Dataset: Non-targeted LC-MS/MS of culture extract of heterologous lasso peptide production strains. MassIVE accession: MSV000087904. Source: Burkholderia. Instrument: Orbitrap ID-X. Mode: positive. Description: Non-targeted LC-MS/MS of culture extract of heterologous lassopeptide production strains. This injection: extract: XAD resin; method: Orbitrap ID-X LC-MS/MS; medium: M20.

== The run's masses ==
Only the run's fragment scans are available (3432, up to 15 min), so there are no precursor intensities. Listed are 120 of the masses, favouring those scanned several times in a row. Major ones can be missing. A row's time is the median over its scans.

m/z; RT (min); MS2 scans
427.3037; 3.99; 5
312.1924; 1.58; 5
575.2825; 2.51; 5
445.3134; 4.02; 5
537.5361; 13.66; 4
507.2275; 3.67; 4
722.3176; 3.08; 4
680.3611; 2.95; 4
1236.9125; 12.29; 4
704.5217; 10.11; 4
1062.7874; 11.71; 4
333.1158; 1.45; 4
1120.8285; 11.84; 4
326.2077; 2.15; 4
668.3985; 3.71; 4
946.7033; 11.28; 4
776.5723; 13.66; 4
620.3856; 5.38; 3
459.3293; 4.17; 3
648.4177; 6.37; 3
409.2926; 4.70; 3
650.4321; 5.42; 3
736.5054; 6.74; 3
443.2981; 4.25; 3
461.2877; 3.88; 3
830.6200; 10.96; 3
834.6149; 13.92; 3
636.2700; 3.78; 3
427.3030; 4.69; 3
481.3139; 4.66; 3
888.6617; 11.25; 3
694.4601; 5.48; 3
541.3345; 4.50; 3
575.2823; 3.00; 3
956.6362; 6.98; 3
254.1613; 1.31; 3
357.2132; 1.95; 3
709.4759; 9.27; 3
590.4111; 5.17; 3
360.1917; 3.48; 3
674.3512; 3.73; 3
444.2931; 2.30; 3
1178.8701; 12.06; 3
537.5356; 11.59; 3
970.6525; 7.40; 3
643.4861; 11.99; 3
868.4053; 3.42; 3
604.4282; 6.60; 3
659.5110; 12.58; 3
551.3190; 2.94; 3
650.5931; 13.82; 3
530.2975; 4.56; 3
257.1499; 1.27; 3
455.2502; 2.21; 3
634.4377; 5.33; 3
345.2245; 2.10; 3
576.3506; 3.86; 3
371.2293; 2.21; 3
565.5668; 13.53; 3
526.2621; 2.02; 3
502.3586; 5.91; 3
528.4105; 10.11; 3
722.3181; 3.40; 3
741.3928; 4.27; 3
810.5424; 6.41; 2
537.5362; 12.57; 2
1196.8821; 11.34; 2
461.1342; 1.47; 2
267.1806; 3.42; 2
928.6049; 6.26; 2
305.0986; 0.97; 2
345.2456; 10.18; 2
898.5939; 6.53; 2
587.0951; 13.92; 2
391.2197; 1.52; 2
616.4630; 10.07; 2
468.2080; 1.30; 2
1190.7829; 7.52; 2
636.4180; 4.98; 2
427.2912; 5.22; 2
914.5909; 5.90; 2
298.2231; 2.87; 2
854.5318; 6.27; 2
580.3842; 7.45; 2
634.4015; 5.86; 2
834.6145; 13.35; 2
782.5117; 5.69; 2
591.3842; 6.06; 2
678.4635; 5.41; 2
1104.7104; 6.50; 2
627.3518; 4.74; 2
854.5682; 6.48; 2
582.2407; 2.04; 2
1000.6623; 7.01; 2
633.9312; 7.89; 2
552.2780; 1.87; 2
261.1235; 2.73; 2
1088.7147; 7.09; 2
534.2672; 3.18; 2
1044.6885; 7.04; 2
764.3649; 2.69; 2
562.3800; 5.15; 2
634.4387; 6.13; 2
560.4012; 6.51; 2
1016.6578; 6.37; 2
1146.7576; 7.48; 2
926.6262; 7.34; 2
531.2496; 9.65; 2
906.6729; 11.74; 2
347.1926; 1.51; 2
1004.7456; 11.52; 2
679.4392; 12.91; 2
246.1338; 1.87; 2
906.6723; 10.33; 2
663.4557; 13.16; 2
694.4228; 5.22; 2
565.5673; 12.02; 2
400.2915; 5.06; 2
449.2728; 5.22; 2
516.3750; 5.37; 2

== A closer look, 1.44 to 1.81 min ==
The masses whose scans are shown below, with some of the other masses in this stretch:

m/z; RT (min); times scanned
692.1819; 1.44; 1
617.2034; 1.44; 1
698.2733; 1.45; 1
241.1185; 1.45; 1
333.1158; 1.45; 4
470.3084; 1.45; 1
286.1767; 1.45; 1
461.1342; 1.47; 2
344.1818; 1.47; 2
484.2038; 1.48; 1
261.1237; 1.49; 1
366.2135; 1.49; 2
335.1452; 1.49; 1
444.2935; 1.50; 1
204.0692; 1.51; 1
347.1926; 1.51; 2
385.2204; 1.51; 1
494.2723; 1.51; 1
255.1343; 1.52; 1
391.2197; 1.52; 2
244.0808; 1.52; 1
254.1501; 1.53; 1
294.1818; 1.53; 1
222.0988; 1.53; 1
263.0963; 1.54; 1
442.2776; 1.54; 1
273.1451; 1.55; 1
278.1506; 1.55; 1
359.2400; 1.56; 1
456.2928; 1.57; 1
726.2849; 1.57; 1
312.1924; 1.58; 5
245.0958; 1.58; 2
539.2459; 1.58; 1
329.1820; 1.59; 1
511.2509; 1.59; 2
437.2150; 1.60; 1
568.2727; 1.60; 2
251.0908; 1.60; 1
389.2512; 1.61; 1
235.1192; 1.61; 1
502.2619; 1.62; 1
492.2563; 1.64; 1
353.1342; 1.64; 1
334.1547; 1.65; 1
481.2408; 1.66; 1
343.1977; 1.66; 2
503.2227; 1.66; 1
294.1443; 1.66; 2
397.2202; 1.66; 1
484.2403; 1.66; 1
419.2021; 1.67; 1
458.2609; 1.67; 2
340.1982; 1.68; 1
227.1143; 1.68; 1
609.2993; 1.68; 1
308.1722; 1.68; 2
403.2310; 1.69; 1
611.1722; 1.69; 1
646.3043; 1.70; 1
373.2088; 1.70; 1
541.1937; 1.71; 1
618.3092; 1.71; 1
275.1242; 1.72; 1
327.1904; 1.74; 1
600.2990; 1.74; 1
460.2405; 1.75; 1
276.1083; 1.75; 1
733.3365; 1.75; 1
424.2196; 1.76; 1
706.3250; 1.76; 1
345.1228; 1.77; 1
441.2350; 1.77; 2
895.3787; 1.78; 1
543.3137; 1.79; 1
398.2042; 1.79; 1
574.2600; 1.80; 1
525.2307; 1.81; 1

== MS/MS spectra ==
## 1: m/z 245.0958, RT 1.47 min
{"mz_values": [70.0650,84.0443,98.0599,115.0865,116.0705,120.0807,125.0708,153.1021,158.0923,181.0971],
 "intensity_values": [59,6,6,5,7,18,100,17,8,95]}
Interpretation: Tentatively Cyclo(L-Pro-OMet), C[S+]([O-])CCC1NC(=O)C2CCCN2C1=O or a related isomer (C10H16N2O3S, [M+H]+). Likely class: Carboxylic acids and derivatives.
Peak assignments: 70.0650 = C4H8N+ | 84.0443 = C4H6NO+ | 98.0599 = C5H8NO+ | 115.0865 = C5H11N2O+ | 116.0705 = C5H10NO2+ | 120.0807 = C8H10N+ | 125.0708 = C6H9N2O+ | 153.1021 = C8H13N2O+ (loss of C2H4O2S) | 181.0971 = C9H13N2O2+ (loss of CH4OS)

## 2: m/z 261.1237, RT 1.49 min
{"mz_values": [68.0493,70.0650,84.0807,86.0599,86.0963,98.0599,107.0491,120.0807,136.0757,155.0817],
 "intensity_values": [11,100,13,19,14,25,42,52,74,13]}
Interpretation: [M+H]+ of C14H16N2O3. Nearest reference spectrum cyclo(tyrosyl-prolyl), O=C1C(Cc2ccc(O)cc2)N=C(O)C2CCCN12; the fit is partial, so an isomer is as likely. (Organic acids and derivatives / Carboxylic acids and derivatives).
Peak assignments: 70.0650 = C4H8N+ | 98.0599 = C5H8NO+ | 107.0491 = C7H7O+ | 136.0757 = C8H10NO+ | 155.0817 = C7H11N2O2+

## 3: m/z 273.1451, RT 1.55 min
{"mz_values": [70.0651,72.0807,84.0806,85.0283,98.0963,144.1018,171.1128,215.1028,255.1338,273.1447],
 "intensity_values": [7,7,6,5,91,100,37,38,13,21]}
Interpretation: C12H21N2O5+; most likely C12H20N2O5 as [M+H]+. No structure assigned. Likely class: Carboxylic acids and derivatives.
Peak assignments: 70.0651 = C4H8N+ | 72.0807 = C4H10N+ | 84.0806 = C5H10N+ | 85.0283 = C4H5O2+ | 98.0963 = C6H12N+ | 144.1018 = C7H14NO2+ | 171.1128 = C8H15N2O2+ | 215.1028 = C9H15N2O4+ (loss of C3H6O) | 255.1338 = C12H19N2O4+ (loss of H2O) | 273.1447 = C12H21N2O5+ precursor

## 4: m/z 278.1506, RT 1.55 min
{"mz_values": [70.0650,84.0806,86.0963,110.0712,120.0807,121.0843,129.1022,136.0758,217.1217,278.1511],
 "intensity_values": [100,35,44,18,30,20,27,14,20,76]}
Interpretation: Elutes with scan 2, and the two masses fit one molecule, C14H16N2O3, as [M+H]+ there and [M+NH4]+ here. From this scan alone: Candidate ion formulas, none certain: C14H20N3O3+, score 0.77. The first would be C14H19N3O3 as [M+H]+. Under C14H20N3O3+: fragments: 136.0758 C8H10NO+, 129.1022 C6H13N2O+, 120.0807 C8H10N+, 110.0712 C5H8N3+, 86.0963 C5H12N+, 84.0806 C5H10N+, 70.0650 C4H8N+.

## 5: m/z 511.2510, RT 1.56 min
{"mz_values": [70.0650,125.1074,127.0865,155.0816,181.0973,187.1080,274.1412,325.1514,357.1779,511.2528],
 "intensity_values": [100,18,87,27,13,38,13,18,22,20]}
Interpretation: Tentatively CC(NC(=O)C1CCCN1C(=O)CNC(=O)C1CC(O)CN1C(=O)C1CCCN1C(=O)CN)C(=O)O or a related isomer (C22H34N6O8, [M+H]+). Likely class: Polypeptides.
Peak assignments: 70.0650 = C4H8N+ | 125.1074 = C7H13N2+ | 127.0865 = C6H11N2O+ | 155.0816 = C7H11N2O2+ | 181.0973 = C9H13N2O2+ | 187.1080 = C8H15N2O3+ | 325.1514 = C14H21N4O5+ | 511.2528 = C22H35N6O8+ precursor

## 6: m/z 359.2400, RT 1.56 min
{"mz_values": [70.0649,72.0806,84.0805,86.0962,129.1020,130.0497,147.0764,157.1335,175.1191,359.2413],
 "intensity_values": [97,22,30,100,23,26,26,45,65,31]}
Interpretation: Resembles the [M+H]+ spectrum of leucylisoleucylarginine (CCC(C)C(NC(=O)C(N)CC(C)C)C(=O)NC(CCCN=C(N)N)C(=O)O, m/z 401.2871); the precursor differs by -C3H6. Likely C15H30N6O4, observed as [M+H]+. The scaffold is a hypothesis.
Peak assignments: 70.0649 = C4H8N+ | 72.0806 = C4H10N+ | 84.0805 = C5H10N+ | 86.0962 = C5H12N+ | 129.1020 = C6H13N2O+ | 130.0497 = C5H8NO3+ | 157.1335 = C8H17N2O+ | 175.1191 = C6H15N4O2+ | 359.2413 = C15H31N6O4+ precursor

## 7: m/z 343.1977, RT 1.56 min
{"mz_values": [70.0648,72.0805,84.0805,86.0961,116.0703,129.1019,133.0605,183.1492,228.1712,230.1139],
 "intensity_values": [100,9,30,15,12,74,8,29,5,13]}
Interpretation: C15H27N4O5+; most likely C15H26N4O5 as [M+H]+. No structure assigned.
Peak assignments: 70.0648 = C4H8N+ | 72.0805 = C4H10N+ | 84.0805 = C5H10N+ | 86.0961 = C5H12N+ | 116.0703 = C5H10NO2+ | 129.1019 = C6H13N2O+ | 133.0605 = C4H9N2O3+ | 183.1492 = C10H19N2O+ | 228.1712 = C11H22N3O2+ | 230.1139 = C9H16N3O4+

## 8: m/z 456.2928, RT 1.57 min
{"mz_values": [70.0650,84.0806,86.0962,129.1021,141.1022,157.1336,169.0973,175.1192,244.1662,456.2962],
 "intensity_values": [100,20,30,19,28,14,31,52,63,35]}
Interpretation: C20H38N7O5+; most likely C20H37N7O5 as [M+H]+. No structure assigned. This scan alone may not settle the call.
Peak assignments: 70.0650 = C4H8N+ | 84.0806 = C5H10N+ | 86.0962 = C5H12N+ | 129.1021 = C6H13N2O+ | 141.1022 = C7H13N2O+ | 157.1336 = C8H17N2O+ | 169.0973 = C8H13N2O2+ | 175.1192 = C6H15N4O2+ | 244.1662 = C11H22N3O3+ | 456.2962 = C20H38N7O5+ precursor

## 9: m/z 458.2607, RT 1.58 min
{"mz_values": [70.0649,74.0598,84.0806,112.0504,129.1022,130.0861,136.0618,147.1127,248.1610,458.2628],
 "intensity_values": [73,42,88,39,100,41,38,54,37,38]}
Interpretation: Tentative composition C20H36N5O7+. This scan alone may not settle the call.
Peak assignments: 70.0649 = C4H8N+ | 74.0598 = C3H8NO+ | 84.0806 = C5H10N+ | 112.0504 = C4H6N3O+ | 129.1022 = C6H13N2O+ | 130.0861 = C6H12NO2+ | 136.0618 = C5H6N5+ | 147.1127 = C6H15N2O2+ | 248.1610 = C10H22N3O4+ | 458.2628 = C20H36N5O7+ precursor

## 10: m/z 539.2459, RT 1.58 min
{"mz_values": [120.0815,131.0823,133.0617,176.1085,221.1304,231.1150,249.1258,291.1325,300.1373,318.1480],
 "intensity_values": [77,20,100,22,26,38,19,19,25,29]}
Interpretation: No confident match or formula.

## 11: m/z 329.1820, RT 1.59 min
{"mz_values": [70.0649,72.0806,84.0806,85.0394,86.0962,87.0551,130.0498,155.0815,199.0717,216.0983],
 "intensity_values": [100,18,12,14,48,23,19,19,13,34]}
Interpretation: C14H25N4O5+; most likely C14H24N4O5 as [M+H]+. No structure assigned.
Peak assignments: 70.0649 = C4H8N+ | 72.0806 = C4H10N+ | 84.0806 = C5H10N+ | 85.0394 = C3H5N2O+ | 86.0962 = C5H12N+ | 87.0551 = C3H7N2O+ | 130.0498 = C5H8NO3+ | 155.0815 = C7H11N2O2+ | 199.0717 = C8H11N2O4+ | 216.0983 = C8H14N3O4+

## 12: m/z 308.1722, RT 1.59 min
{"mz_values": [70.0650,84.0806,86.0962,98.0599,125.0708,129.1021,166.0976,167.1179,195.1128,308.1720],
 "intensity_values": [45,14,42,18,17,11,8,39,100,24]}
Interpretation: Fragments with one fitting formula: 167.1179 C9H15N2O+, 129.1021 C6H13N2O+, 125.0708 C6H9N2O+, 98.0599 C5H8NO+, 86.0962 C5H12N+, 84.0806 C5H10N+, 70.0650 C4H8N+. Often a marker: 86.0962 (leucine or isoleucine immonium), 70.0650 (proline immonium); isomers are possible. Candidate ion formulas, none certain: C14H22N5O3+, score 0.49.

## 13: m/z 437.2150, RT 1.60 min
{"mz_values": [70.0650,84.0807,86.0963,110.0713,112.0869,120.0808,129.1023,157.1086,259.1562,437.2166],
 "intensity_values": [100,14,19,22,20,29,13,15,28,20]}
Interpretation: C19H29N6O6+; most likely C19H28N6O6 as [M+H]+. No structure assigned. Likely class: Polypeptides.
Peak assignments: 70.0650 = C4H8N+ | 84.0807 = C5H10N+ | 86.0963 = C5H12N+ | 110.0713 = C5H8N3+ | 112.0869 = C5H10N3+ | 120.0808 = C8H10N+ | 129.1023 = C6H13N2O+ | 157.1086 = C6H13N4O+ | 259.1562 = C14H19N4O+ | 437.2166 = C19H29N6O6+ precursor
Possible structures for C19H28N6O6 [M+H]+ (probability): Arg-Phe-Asp, NC(N)=NCCCC(N)C(=O)NC(Cc1ccccc1)C(=O)NC(CC(=O)O)C(=O)O (0.20) | Phe-Arg-Asp, NC(N)=NCCCC(NC(=O)C(N)Cc1ccccc1)C(=O)NC(CC(=O)O)C(=O)O (0.12) | Asp-Phe-Arg, NC(N)=NCCCC(NC(=O)C(Cc1ccccc1)NC(=O)C(N)CC(=O)O)C(=O)O (0.08) | Arg-Asp-Phe, NC(N)=NCCCC(N)C(=O)NC(CC(=O)O)C(=O)NC(Cc1ccccc1)C(=O)O (0.08) | phenylalanylaspartylarginine, NC(N)=NCCCC(NC(=O)C(CC(=O)O)NC(=O)C(N)Cc1ccccc1)C(=O)O (0.03) | other (0.49)

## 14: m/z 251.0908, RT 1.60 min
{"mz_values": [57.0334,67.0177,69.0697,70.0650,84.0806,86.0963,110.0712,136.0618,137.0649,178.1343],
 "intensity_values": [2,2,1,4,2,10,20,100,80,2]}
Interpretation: Mass differences fit C2H8NO4P to 110.0712. Fragments with one fitting formula: 110.0712 C5H8N3+, 86.0963 C5H12N+. Often a marker: 110.0712 (histidine immonium); isomers are possible.

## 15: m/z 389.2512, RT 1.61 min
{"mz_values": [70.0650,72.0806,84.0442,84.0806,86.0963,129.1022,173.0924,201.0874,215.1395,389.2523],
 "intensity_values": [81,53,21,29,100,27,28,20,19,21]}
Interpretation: C16H33N6O5+; most likely C16H32N6O5 as [M+H]+. No structure assigned. Likely class: Polypeptides. This scan alone may not settle the call.
Peak assignments: 70.0650 = C4H8N+ | 72.0806 = C4H10N+ | 84.0442 = C4H6NO+ | 84.0806 = C5H10N+ | 86.0963 = C5H12N+ | 129.1022 = C6H13N2O+ | 173.0924 = C7H13N2O3+ | 215.1395 = C10H19N2O3+ | 389.2523 = C16H33N6O5+ precursor

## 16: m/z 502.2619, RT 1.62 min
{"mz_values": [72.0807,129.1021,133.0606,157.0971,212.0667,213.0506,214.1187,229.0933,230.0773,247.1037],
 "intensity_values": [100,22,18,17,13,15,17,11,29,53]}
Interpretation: Fragments with one fitting formula: 157.0971 C7H13N2O2+, 129.1021 C6H13N2O+, 72.0807 C4H10N+.

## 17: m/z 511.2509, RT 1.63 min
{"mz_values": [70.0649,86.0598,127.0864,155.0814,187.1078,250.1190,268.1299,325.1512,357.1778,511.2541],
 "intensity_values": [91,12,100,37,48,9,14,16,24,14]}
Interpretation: Tentatively CC(NC(=O)C1CCCN1C(=O)CNC(=O)C1CC(O)CN1C(=O)C1CCCN1C(=O)CN)C(=O)O or a related isomer (C22H34N6O8, [M+H]+). Likely class: Polypeptides.
Peak assignments: 70.0649 = C4H8N+ | 86.0598 = C4H8NO+ | 127.0864 = C6H11N2O+ | 155.0814 = C7H11N2O2+ | 187.1078 = C8H15N2O3+ | 250.1190 = C12H16N3O3+ | 268.1299 = C12H18N3O4+ | 325.1512 = C14H21N4O5+ | 357.1778 = C15H25N4O6+ | 511.2541 = C22H35N6O8+ precursor

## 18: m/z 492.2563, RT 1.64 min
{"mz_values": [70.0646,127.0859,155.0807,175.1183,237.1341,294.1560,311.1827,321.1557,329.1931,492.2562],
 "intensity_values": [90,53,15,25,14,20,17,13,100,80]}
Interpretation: C22H34N7O6+; most likely C22H33N7O6 as [M+H]+. No structure assigned. Likely class: Polypeptides.
Peak assignments: 70.0646 = C4H8N+ | 127.0859 = C6H11N2O+ | 155.0807 = C7H11N2O2+ | 175.1183 = C6H15N4O2+ | 294.1560 = C13H20N5O3+ | 311.1827 = C13H23N6O3+ | 321.1557 = C15H21N4O4+ | 329.1931 = C13H25N6O4+ | 492.2562 = C22H34N7O6+ precursor
Possible structures for C22H33N7O6 [M+H]+ (probability): N=C(N)NCCCC(NC(=O)C1CCCN1C(=O)CN)C(=O)NC(Cc1ccc(O)cc1)C(=O)O (in silico) (0.12) | other (0.88)

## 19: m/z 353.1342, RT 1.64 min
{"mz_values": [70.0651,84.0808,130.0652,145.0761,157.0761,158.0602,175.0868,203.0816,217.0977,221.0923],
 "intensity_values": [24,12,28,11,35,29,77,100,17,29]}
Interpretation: C16H21N2O7+; most likely C16H20N2O7 as [M+H]+. No structure assigned.
Peak assignments: 70.0651 = C4H8N+ | 84.0808 = C5H10N+ | 130.0652 = C9H8N+ | 145.0761 = C9H9N2+ | 157.0761 = C10H9N2+ | 158.0602 = C10H8NO+ | 175.0868 = C10H11N2O+ | 203.0816 = C11H11N2O2+ | 217.0977 = C12H13N2O2+ | 221.0923 = C11H13N2O3+

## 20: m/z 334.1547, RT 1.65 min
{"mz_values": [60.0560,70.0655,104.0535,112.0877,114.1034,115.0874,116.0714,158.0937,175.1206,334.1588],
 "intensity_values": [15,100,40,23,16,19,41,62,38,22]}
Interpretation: C12H24N5O4S+; most likely C12H23N5O4S as [M+H]+. No structure assigned. Likely class: Carboxylic acids and derivatives.
Peak assignments: 70.0655 = C4H8N+ | 104.0535 = C4H10NS+ | 112.0877 = C5H10N3+ | 114.1034 = C5H12N3+ | 115.0874 = C5H11N2O+ | 116.0714 = C5H10NO2+

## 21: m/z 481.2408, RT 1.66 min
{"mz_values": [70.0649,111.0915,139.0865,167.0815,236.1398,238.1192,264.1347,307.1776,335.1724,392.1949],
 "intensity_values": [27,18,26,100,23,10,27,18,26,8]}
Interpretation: Tentative composition C21H33N6O7+. This scan alone may not settle the call.
Peak assignments: 70.0649 = C4H8N+ | 111.0915 = C6H11N2+ | 139.0865 = C7H11N2O+ | 167.0815 = C8H11N2O2+ | 236.1398 = C12H18N3O2+ | 238.1192 = C11H16N3O3+ | 264.1347 = C13H18N3O3+

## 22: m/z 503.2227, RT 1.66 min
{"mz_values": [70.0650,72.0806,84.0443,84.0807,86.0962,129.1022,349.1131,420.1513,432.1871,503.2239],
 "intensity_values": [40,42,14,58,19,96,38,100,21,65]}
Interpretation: Fragments with one fitting formula: 129.1022 C6H13N2O+, 86.0962 C5H12N+, 84.0807 C5H10N+, 84.0443 C4H6NO+, 72.0806 C4H10N+, 70.0650 C4H8N+. Often a marker: 86.0962 (leucine or isoleucine immonium), 84.0807 (lysine or pipecolate immonium), 70.0650 (proline immonium); isomers are possible. Candidate ion formulas, none certain: C22H35N2O11+, score 0.11.

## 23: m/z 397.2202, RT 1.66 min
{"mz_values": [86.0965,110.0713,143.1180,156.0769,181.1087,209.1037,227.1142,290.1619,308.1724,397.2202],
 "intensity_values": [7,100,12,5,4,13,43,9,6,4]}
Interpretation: C17H29N6O5+; most likely C17H28N6O5 as [M+H]+. No structure assigned. Likely class: Polypeptides.
Peak assignments: 86.0965 = C5H12N+ | 110.0713 = C5H8N3+ | 143.1180 = C7H15N2O+ | 156.0769 = C6H10N3O2+ | 209.1037 = C9H13N4O2+ | 227.1142 = C9H15N4O3+ | 290.1619 = C14H20N5O2+ | 308.1724 = C14H22N5O3+ (loss of C3H7NO2) | 397.2202 = C17H29N6O5+ precursor
Possible structures for C17H28N6O5 [M+H]+ (probability): CC(C)CC(NC(=O)CN)C(=O)NC(Cc1cnc[nH]1)C(=O)NC(C)C(=O)O (in silico) (0.12) | CCC(C)C(NC(=O)CN)C(=O)NC(Cc1cnc[nH]1)C(=O)NC(C)C(=O)O (in silico) (0.10) | other (0.78)

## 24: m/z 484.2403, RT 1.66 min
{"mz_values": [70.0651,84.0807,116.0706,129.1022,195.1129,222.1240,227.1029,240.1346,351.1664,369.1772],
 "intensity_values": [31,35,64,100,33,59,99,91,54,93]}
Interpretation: C21H34N5O8+; most likely C21H33N5O8 as [M+H]+. No structure assigned.
Peak assignments: 70.0651 = C4H8N+ | 84.0807 = C5H10N+ | 116.0706 = C5H10NO2+ | 129.1022 = C6H13N2O+ | 195.1129 = C10H15N2O2+ | 222.1240 = C11H16N3O2+ | 227.1029 = C10H15N2O4+ | 240.1346 = C11H18N3O3+ | 351.1664 = C16H23N4O5+ | 369.1772 = C16H25N4O6+
Possible structures (probability): NCCCCC(NC(=O)C1CCC(=O)N1)C(=O)NC(CCC(=O)O)C(=O)N1CCCC1C(=O)O as [M+H]+ (in silico) (0.07) | NCCCCC(NC(=O)C(N)CCC(=O)O)C(=O)NC(CCC(=O)O)C(=O)N1CCCC1C(=O)O as [M+H-H2O]+ (in silico) (0.05) | other (0.88)

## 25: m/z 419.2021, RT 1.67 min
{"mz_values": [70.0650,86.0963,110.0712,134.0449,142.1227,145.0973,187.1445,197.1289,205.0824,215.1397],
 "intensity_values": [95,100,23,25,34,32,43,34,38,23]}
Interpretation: Elutes with scan 23, and together they fit one molecule, C17H28N6O5, as [M+H]+ there and [M+Na]+ here. So this ion is probably C17H28N6NaO5+.
Peak assignments: 70.0650 = C4H8N+ | 86.0963 = C5H12N+ | 110.0712 = C5H8N3+ | 134.0449 = C4H8NO4+ | 142.1227 = C8H16NO+ | 145.0973 = C6H13N2O2+ | 187.1445 = C9H19N2O2+ | 197.1289 = C10H17N2O2+

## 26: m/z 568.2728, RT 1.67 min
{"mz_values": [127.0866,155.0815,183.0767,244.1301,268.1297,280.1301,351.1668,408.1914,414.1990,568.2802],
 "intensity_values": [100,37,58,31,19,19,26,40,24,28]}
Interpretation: Tentative composition C24H38N7O9+.
Peak assignments: 127.0866 = C6H11N2O+ | 155.0815 = C7H11N2O2+ | 183.0767 = C8H11N2O3+ | 351.1668 = C16H23N4O5+ | 414.1990 = C17H28N5O7+

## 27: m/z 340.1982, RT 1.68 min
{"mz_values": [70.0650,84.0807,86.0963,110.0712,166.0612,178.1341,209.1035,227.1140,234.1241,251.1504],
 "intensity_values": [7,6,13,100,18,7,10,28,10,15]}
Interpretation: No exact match. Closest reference: Histidinyl-Leucine, CC(C)CC(NC(=O)C(N)Cc1c[nH]cn1)C(=O)O ([M+H]+ 269.1608), shifted by +71.0371 (+C3H5NO). Formula C15H25N5O4, [M+H]+. Probably an alanine-size residue added; the site is not known. The formula is firmer than the structure.
Peak assignments: 70.0650 = C4H8N+ | 84.0807 = C5H10N+ | 86.0963 = C5H12N+ | 110.0712 = C5H8N3+ | 166.0612 = C7H8N3O2+ | 178.1341 = C10H16N3+ | 209.1035 = C9H13N4O2+ | 227.1140 = C9H15N4O3+ | 251.1504 = C12H19N4O2+ (loss of C3H7NO2)

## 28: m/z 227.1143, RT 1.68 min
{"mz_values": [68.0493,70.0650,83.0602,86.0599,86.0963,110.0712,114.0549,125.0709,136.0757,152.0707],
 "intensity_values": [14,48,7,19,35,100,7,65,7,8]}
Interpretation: C9H15N4O3+; most likely C9H14N4O3 as [M+H]+. No structure assigned. Likely class: Carboxylic acids and derivatives.
Peak assignments: 68.0493 = C4H6N+ | 70.0650 = C4H8N+ | 83.0602 = C4H7N2+ | 86.0599 = C4H8NO+ | 86.0963 = C5H12N+ | 110.0712 = C5H8N3+ | 114.0549 = C5H8NO2+ | 125.0709 = C6H9N2O+ | 136.0757 = C8H10NO+ (loss of CH5N3O2) | 152.0707 = C8H10NO2+ (loss of CH5N3O)

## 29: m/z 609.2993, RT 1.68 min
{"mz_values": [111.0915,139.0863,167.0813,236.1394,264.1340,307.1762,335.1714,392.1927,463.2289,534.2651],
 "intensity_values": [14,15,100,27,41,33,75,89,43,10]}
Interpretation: Mass differences fit C2H5NO2 to 534.2651. Fragments with one fitting formula: 167.0813 C8H11N2O2+, 111.0915 C6H11N2+.

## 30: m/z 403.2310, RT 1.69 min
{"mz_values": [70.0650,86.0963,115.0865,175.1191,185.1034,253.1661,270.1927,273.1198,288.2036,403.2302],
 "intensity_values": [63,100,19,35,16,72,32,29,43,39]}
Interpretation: Fragments with one fitting formula: 115.0865 C5H11N2O+, 86.0963 C5H12N+, 70.0650 C4H8N+. Often a marker: 86.0963 (leucine or isoleucine immonium), 70.0650 (proline immonium); isomers are possible. Candidate ion formulas, none certain: C16H31N6O6+, score 0.34.

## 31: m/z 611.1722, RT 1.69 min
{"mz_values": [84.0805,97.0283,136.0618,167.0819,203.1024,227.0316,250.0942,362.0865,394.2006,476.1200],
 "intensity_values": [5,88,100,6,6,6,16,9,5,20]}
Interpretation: C21H28N10O10P+; most likely C21H27N10O10P as [M+H]+. No structure assigned. Likely class: Purine nucleotides.
Peak assignments: 84.0805 = C5H10N+ | 97.0283 = C5H5O2+ | 136.0618 = C5H6N5+ | 167.0819 = C8H11N2O2+ | 476.1200 = C17H19N9O6P+

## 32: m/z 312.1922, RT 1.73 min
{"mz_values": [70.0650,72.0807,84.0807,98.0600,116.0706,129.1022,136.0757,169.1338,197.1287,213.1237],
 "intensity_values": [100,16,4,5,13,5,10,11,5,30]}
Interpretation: Neutral formula C15H25N3O4 ([M+H]+); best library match Val-pro-pro, SMILES CC(C)C(N)C(=O)N1CCCC1C(=O)N1CCCC1C(=O)O. (Organic Polymers > Polypeptides).
Peak assignments: 70.0650 = C4H8N+ pyrrolinium (proline/pyrrolidine immonium) | 72.0807 = C4H10N+ valine immonium | 116.0706 = C5H10NO2+ (piece *N1CCCC1C(=O)O) | 169.1338 = C9H17N2O+ (piece *C1CCCN1C(=O)C(N)C(C)C) | 197.1287 = C10H17N2O2+ (piece *C(=O)C1CCCN1C(=O)C(N)C(C)C) | 213.1237 = C10H17N2O3+ (piece *N1CCCC1C(=O)N1CCCC1C(=O)O)

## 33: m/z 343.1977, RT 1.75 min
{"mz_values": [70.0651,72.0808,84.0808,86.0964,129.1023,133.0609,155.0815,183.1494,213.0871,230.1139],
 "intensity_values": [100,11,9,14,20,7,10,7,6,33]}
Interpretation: C15H27N4O5+; most likely C15H26N4O5 as [M+H]+. No structure assigned.
Peak assignments: 70.0651 = C4H8N+ | 72.0808 = C4H10N+ | 84.0808 = C5H10N+ | 86.0964 = C5H12N+ | 129.1023 = C6H13N2O+ | 133.0609 = C4H9N2O3+ | 155.0815 = C7H11N2O2+ | 183.1494 = C10H19N2O+ | 213.0871 = C9H13N2O4+ | 230.1139 = C9H16N3O4+
Possible structures for C15H26N4O5 [M+H]+ (probability): Leu-Pro-Asn, CC(C)CC(N)C(=O)N1CCCC1C(=O)NC(CC(N)=O)C(=O)O (0.07) | Ile-Pro-Asn, CCC(C)C(N)C(=O)N1CCCC1C(=O)NC(CC(N)=O)C(=O)O (0.04) | other (0.89)

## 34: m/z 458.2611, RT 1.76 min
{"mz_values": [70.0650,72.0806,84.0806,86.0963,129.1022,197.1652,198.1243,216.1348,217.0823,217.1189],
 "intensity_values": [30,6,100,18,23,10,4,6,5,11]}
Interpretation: C20H36N5O7+; most likely C20H35N5O7 as [M+H]+. No structure assigned.
Peak assignments: 70.0650 = C4H8N+ | 72.0806 = C4H10N+ | 84.0806 = C5H10N+ | 86.0963 = C5H12N+ | 129.1022 = C6H13N2O+ | 197.1652 = C11H21N2O+ | 216.1348 = C9H18N3O3+ | 217.0823 = C8H13N2O5+ | 217.1189 = C9H17N2O4+

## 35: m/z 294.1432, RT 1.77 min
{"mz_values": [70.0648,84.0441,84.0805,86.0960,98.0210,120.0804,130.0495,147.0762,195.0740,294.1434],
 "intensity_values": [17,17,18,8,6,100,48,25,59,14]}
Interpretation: C12H21N3NaO4+; most likely C12H21N3O4 as [M+Na]+. No structure assigned. Another ion of the same compound would help confirm this.
Peak assignments: 70.0648 = C4H8N+ | 84.0441 = C4H6NO+ | 84.0805 = C5H10N+ | 86.0960 = C5H12N+ | 98.0210 = C2H5NNaO2+ | 120.0804 = C8H10N+ | 130.0495 = C5H8NO3+ | 147.0762 = C5H11N2O3+ | 195.0740 = C7H12N2NaO3+ (loss of C5H9NO) | 294.1434 = C12H21N3NaO4+ precursor

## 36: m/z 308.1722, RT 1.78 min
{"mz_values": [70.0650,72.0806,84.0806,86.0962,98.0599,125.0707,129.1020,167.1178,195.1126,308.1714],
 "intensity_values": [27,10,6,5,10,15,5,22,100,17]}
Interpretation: C14H22N5O3+; most likely C14H21N5O3 as [M+H]+. No structure assigned. This scan alone may not settle the call.
Peak assignments: 70.0650 = C4H8N+ | 72.0806 = C4H10N+ | 84.0806 = C5H10N+ | 86.0962 = C5H12N+ | 98.0599 = C5H8NO+ | 125.0707 = C6H9N2O+ | 129.1020 = C6H13N2O+ | 167.1178 = C9H15N2O+ | 195.1126 = C10H15N2O2+ | 308.1714 = C14H22N5O3+ precursor

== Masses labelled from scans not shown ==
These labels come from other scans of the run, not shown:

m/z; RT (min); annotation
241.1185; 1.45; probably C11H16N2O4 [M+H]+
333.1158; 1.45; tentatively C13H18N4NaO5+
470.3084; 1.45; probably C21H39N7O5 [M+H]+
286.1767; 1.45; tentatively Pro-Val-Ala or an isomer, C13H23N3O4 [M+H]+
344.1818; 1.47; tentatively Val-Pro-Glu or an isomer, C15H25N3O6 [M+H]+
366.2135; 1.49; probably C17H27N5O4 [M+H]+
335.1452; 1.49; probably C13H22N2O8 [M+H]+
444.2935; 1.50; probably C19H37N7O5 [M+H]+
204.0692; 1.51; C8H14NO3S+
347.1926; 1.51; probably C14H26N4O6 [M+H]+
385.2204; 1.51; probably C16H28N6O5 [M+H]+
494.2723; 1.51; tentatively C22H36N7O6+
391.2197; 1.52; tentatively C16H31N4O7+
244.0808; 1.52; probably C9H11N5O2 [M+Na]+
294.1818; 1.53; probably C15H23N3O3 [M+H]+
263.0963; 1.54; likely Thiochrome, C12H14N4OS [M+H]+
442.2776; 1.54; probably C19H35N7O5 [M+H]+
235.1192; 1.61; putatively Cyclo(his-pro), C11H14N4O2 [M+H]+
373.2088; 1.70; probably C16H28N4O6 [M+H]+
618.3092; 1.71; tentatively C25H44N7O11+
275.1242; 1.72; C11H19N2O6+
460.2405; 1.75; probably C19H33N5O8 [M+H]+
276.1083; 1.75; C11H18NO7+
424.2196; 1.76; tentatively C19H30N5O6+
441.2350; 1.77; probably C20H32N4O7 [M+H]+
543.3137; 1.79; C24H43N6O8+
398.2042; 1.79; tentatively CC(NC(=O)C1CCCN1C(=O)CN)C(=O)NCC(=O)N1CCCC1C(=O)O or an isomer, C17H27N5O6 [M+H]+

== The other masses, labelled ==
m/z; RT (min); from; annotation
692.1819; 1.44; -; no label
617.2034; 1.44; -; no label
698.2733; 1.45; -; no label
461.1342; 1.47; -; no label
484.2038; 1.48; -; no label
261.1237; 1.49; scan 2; tentatively cyclo(tyrosyl-prolyl) or an isomer, C14H16N2O3 [M+H]+
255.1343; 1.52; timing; probably [M+H-H2O]+ of the molecule that gives 273.1451 (C12H20N2O5)
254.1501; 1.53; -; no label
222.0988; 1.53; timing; probably [M+H]+ of the molecule that gives 244.0808 (C9H11N5O2)
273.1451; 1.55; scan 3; probably C12H20N2O5 [M+H]+
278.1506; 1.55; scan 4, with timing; probably [M+NH4]+ of the molecule that gives 261.1237 (tentatively cyclo(tyrosyl-prolyl) or an isomer)
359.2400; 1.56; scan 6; probably C15H30N6O4 [M+H]+
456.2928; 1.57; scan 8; probably C20H37N7O5 [M+H]+
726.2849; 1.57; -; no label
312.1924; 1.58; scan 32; putatively Val-pro-pro, C15H25N3O4 [M+H]+
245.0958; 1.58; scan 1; tentatively Cyclo(L-Pro-OMet) or an isomer, C10H16N2O3S [M+H]+
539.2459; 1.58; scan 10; no label
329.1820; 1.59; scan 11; probably C14H24N4O5 [M+H]+
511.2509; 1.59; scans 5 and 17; tentatively CC(NC(=O)C1CCCN1C(=O)CNC(=O)C1CC(O)CN1C(=O)C1CCCN1C(=O)CN)C(=O)O or an isomer, C22H34N6O8 [M+H]+
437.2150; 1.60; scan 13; probably C19H28N6O6 [M+H]+
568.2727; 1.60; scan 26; tentatively C24H38N7O9+
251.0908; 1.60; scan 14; no label
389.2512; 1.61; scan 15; probably C16H32N6O5 [M+H]+
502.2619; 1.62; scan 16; no label
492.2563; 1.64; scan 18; probably C22H33N7O6 [M+H]+
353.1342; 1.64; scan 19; probably C16H20N2O7 [M+H]+
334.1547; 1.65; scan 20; probably C12H23N5O4S [M+H]+
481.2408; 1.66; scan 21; tentatively C21H33N6O7+
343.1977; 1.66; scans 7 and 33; probably C15H26N4O5 [M+H]+
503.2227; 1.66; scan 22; no label
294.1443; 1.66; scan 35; probably C12H21N3O4 [M+Na]+
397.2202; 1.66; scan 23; probably C17H28N6O5 [M+H]+
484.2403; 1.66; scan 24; probably C21H33N5O8 [M+H]+
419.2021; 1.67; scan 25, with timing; probably [M+Na]+ of the molecule that gives 397.2202 (C17H28N6O5)
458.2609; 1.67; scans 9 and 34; probably C20H35N5O7 [M+H]+
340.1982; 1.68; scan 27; probably C15H25N5O4 [M+H]+
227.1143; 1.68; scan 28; probably C9H14N4O3 [M+H]+
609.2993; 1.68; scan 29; no label
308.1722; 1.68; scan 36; probably C14H21N5O3 [M+H]+
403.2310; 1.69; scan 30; no label
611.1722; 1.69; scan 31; probably C21H27N10O10P [M+H]+
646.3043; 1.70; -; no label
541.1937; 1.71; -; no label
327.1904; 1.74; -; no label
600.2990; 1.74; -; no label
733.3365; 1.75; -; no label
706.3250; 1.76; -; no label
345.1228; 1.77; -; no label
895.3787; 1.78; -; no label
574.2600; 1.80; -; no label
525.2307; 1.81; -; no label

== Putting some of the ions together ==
- At 1.49 min, 2 masses probably come from one molecule, tentatively cyclo(tyrosyl-prolyl) or an isomer (C14H16N2O3): 261.1237 [M+H]+ and 278.1506 [M+NH4]+.
- At 1.52 min, 2 masses probably come from one molecule, C9H11N5O2: 244.0808 [M+Na]+ and 222.0988 [M+H]+.
- At 1.55 min, 2 masses probably come from one molecule, C12H20N2O5: 273.1451 [M+H]+ and 255.1343 [M+H-H2O]+.
- At 1.66 min, 2 masses probably come from one molecule, C17H28N6O5: 397.2202 [M+H]+ and 419.2021 [M+Na]+.